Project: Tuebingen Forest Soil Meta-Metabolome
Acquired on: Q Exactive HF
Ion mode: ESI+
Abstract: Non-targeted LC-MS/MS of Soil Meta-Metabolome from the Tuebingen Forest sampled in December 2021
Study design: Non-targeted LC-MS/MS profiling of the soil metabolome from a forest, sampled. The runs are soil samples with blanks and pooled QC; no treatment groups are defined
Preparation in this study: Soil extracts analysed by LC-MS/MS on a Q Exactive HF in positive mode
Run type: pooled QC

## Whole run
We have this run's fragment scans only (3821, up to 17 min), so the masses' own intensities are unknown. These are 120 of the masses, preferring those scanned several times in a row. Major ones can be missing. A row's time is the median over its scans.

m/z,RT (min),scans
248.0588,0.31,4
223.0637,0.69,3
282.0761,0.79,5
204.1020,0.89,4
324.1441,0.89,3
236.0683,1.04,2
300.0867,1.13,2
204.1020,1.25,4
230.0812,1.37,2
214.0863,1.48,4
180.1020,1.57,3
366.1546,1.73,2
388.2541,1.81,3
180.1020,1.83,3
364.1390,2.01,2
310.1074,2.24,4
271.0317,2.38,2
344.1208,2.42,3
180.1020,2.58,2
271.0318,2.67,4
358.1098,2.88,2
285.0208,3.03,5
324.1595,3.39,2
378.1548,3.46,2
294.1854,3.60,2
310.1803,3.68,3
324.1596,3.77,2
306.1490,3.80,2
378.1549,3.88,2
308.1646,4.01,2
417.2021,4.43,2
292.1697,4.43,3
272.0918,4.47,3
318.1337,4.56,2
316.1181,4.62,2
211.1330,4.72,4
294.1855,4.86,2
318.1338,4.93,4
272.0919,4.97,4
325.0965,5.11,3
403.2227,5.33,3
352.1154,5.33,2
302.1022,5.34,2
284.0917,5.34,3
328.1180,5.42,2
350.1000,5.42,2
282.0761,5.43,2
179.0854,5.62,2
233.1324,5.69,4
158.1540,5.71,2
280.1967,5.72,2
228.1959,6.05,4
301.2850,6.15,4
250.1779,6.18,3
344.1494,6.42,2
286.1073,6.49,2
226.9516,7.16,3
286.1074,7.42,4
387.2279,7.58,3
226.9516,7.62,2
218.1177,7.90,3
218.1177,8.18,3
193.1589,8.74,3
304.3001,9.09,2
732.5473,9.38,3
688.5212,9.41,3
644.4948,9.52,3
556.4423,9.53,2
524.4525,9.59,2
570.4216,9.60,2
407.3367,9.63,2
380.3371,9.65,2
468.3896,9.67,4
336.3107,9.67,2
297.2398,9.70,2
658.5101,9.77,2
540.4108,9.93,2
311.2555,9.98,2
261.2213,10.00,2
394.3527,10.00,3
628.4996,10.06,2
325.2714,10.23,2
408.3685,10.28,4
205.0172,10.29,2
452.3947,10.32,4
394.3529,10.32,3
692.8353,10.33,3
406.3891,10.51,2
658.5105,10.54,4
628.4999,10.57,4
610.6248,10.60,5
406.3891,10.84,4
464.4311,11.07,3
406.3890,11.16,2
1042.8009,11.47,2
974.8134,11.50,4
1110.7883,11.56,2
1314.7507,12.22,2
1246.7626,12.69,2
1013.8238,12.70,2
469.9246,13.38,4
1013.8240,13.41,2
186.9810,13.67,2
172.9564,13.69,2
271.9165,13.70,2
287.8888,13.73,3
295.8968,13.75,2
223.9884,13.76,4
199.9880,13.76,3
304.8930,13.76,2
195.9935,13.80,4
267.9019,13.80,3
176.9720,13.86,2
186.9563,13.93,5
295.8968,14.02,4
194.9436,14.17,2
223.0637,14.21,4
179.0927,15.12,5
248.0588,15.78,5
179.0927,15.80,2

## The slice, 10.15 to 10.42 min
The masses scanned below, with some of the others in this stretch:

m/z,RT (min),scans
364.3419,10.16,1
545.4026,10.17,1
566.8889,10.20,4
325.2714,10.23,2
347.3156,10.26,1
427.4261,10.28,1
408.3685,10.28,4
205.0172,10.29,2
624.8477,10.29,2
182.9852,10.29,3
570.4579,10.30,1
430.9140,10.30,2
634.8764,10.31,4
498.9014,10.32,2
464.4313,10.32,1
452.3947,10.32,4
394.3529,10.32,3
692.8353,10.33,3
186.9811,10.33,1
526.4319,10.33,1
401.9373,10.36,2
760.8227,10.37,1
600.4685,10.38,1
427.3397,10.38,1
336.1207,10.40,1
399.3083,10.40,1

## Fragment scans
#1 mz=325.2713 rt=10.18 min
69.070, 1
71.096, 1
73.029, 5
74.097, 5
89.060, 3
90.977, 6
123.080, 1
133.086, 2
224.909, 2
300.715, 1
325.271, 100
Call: By mass alone: 133.086 C6H13O3+, 89.060 C4H9O2+, 74.097 C4H12N+, 73.029 C3H5O2+, 69.070 C5H9+.

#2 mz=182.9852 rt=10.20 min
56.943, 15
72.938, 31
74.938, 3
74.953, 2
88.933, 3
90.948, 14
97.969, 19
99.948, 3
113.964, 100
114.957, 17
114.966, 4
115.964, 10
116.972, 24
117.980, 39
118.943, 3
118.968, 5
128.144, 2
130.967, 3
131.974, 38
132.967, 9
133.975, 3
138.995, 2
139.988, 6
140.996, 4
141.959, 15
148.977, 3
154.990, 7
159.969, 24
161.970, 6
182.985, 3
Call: Reads as inorganic or metal-containing ion. Confidence 0.80.

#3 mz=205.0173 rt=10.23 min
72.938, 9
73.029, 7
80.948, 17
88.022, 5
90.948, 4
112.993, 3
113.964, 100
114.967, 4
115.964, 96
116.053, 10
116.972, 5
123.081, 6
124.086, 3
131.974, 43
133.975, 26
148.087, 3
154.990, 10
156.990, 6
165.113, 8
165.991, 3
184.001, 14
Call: Reads as inorganic or metal-containing ion. Confidence 0.80.

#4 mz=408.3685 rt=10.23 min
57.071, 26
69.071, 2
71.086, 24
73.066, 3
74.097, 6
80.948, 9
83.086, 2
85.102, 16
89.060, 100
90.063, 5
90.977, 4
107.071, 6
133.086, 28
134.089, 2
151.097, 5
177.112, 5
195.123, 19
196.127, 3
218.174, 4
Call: [M+NH4]+ of C22H46O5; a weak lead is 2-[2-[2-(2-tetradecoxyethoxy)ethoxy]ethoxy]ethanol, CCCCCCCCCCCCCCOCCOCCOCCOCCO or something close to it. Confidence 0.56.
Fragment ions:
  m/z 195.123 C8H19O5+
  m/z 151.097 C6H15O4+
  m/z 107.071 C4H11O3+
  m/z 85.102 C6H13+
  m/z 71.086 C5H11+
  m/z 57.071 C4H9+

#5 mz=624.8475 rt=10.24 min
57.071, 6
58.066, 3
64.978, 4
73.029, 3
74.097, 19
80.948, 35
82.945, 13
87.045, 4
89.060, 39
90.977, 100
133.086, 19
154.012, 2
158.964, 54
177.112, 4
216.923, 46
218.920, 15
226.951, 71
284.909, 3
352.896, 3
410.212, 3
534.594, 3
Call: Reads as inorganic or metal-containing ion. Confidence 0.80.

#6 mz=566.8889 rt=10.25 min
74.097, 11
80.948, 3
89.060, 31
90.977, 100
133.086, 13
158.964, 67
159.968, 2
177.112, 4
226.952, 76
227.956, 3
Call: Reads as salt cluster ion. Confidence 0.80.

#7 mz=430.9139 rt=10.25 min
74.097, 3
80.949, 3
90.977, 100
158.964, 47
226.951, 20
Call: Reads as salt cluster ion. Confidence 0.84.

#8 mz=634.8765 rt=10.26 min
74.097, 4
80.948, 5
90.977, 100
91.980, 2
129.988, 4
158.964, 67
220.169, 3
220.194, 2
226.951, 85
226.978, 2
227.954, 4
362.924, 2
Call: Reads as salt cluster ion. Confidence 0.80.

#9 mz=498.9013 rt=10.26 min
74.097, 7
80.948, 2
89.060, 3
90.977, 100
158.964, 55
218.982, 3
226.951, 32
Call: Reads as salt cluster ion. Confidence 0.96.

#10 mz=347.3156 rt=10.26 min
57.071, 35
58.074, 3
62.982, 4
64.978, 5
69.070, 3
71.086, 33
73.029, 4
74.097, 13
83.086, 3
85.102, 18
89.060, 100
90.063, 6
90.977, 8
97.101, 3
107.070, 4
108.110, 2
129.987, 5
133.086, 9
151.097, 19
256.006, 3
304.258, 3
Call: [M+H]+ of C20H42O4; a weak lead is 2-[2-(2-tetradecoxyethoxy)ethoxy]ethanol, CCCCCCCCCCCCCCOCCOCCOCCO or something close to it. Confidence 0.70.
Fragment ions:
  m/z 151.097 C6H15O4+
  m/z 85.102 C6H13+
  m/z 73.029 C3H5O2+
  m/z 71.086 C5H11+
  m/z 57.071 C4H9+

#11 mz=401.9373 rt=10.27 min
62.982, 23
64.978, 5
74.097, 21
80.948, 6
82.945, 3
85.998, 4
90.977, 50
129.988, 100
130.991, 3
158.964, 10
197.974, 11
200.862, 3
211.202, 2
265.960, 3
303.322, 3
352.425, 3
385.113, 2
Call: Reads as inorganic or metal-containing ion. Confidence 0.80.

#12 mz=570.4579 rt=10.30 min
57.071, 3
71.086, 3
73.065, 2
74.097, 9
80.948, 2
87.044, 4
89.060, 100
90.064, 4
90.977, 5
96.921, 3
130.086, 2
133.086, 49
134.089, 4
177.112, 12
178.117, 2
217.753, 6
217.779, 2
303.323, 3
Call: C29H64NO9+; most likely C29H60O9 as [M+NH4]+. No structure assigned. Confidence 0.93. Likely class: Organooxygen compounds.
Fragment ions:
  m/z 177.112 C8H17O4+
  m/z 133.086 C6H13O3+
  m/z 89.060 C4H9O2+
Possible structures for C29H60O9 [M+NH4]+ (probability):
  CCCCCCCCCCCC(C)OCCOCCOCCOCCOCCOCCOCCOCCO (0.26)
  CCCCCCCCCCCCCOCCOCCOCCOCCOCCOCCOCCOCCO (0.14)
  CCCCCCCCCCC(CC)OCCOCCOCCOCCOCCOCCOCCOCCO (in silico) (0.04)
  CCCCCCC(CCCCCC)OCCOCCOCCOCCOCCOCCOCCOCCO (in silico) (0.03)
  other (0.53)

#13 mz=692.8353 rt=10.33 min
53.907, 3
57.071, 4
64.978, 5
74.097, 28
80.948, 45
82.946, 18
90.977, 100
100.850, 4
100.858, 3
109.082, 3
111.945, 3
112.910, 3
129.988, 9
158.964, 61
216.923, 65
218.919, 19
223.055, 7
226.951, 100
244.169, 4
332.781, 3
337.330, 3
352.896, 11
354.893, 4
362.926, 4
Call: Reads as inorganic or metal-containing ion. Confidence 0.80.

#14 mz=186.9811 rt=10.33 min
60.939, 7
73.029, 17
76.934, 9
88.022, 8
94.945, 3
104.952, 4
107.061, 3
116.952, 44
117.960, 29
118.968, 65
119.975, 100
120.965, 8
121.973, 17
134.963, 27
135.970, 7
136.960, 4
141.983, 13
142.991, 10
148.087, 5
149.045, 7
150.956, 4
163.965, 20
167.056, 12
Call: Reads as inorganic or metal-containing ion. Confidence 0.80.

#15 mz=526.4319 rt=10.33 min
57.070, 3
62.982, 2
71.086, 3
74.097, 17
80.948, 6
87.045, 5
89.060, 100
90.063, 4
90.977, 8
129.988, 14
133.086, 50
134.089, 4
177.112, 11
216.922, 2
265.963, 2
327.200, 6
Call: Best ion formula, uncertain: C27H60NO8+. Confidence 0.62.
Fragment ions:
  m/z 87.045 C4H7O2+
Possible structures for C27H56O8 [M+NH4]+ (probability):
  CCCCCCCCCCCCCOCCOCCOCCOCCOCCOCCOCCO (0.24)
  CC(C)CCCCCCCCCCOCCOCCOCCOCCOCCOCCOCCO (0.03)
  CCCCCCCCCCCC(C)OCCOCCOCCOCCOCCOCCOCCO (in silico) (0.03)
  other (0.70)

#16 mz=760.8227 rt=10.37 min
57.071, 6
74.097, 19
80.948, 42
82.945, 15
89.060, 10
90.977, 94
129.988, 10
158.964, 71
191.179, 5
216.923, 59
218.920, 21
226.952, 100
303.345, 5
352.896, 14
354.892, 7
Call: Reads as salt cluster ion (C10H10O20ClNa12+). Confidence 0.89.

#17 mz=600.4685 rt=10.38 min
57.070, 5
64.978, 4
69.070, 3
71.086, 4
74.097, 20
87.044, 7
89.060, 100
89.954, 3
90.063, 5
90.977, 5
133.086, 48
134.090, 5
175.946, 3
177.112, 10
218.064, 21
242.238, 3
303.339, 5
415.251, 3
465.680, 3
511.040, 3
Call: Likely Polidocanol, CCCCCCCCCCCCOCCOCCOCCOCCOCCOCCOCCOCCOCCO or a close isomer (C30H62O10, [M+NH4]+). Confidence 0.73.
Fragment ions:
  m/z 177.112 C8H17O4+
  m/z 133.086 C6H13O3+
  m/z 89.060 C4H9O2+
  m/z 87.044 C4H7O2+
  m/z 57.070 C4H9+

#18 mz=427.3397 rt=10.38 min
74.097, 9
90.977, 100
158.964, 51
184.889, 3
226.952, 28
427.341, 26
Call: Best ion formula, uncertain: C23H48NaO5+. Another ion of the same compound would help confirm this. Some main peaks are unassigned, so the spectrum may be mixed.

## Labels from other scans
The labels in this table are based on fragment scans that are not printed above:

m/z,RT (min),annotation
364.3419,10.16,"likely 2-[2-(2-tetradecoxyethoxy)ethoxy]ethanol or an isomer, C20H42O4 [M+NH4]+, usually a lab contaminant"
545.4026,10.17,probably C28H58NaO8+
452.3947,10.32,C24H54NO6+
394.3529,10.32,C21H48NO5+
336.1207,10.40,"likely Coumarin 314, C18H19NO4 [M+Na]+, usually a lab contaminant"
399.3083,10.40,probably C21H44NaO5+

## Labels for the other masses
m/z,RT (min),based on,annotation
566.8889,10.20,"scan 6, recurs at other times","probably a salt cluster ion (perhaps background, or a peak's tail)"
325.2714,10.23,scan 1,not assigned
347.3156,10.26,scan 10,"tentatively 2-[2-(2-tetradecoxyethoxy)ethoxy]ethanol or an isomer, C20H42O4 [M+H]+, usually a lab contaminant"
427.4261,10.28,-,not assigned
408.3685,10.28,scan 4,"tentatively 2-[2-[2-(2-tetradecoxyethoxy)ethoxy]ethoxy]ethanol or an isomer, C22H46O5 [M+NH4]+, usually a lab contaminant"
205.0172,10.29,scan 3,probably an inorganic or metal-containing ion
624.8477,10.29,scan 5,probably an inorganic or metal-containing ion
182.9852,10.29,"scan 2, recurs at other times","probably an inorganic or metal-containing ion (perhaps background, or a peak's tail)"
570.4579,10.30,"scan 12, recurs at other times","probably C29H60O9 [M+NH4]+ (perhaps background, or a peak's tail)"
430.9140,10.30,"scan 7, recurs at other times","probably a salt cluster ion (perhaps background, or a peak's tail)"
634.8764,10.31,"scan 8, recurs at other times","probably a salt cluster ion (perhaps background, or a peak's tail)"
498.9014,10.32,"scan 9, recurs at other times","probably a salt cluster ion (perhaps background, or a peak's tail)"
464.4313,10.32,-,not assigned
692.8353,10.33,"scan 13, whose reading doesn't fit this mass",not assigned
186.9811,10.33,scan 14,probably an inorganic or metal-containing ion
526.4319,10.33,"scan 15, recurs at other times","tentatively C27H60NO8+ (perhaps background, or a peak's tail)"
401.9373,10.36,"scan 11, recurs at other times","probably an inorganic or metal-containing ion (perhaps background, or a peak's tail)"
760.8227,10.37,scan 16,probably a salt cluster ion
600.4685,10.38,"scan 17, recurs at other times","likely Polidocanol or an isomer, C30H62O10 [M+NH4]+, usually a lab contaminant (perhaps background, or a peak's tail)"
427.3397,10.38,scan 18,tentatively C23H48NaO5+ (the spectrum may be mixed)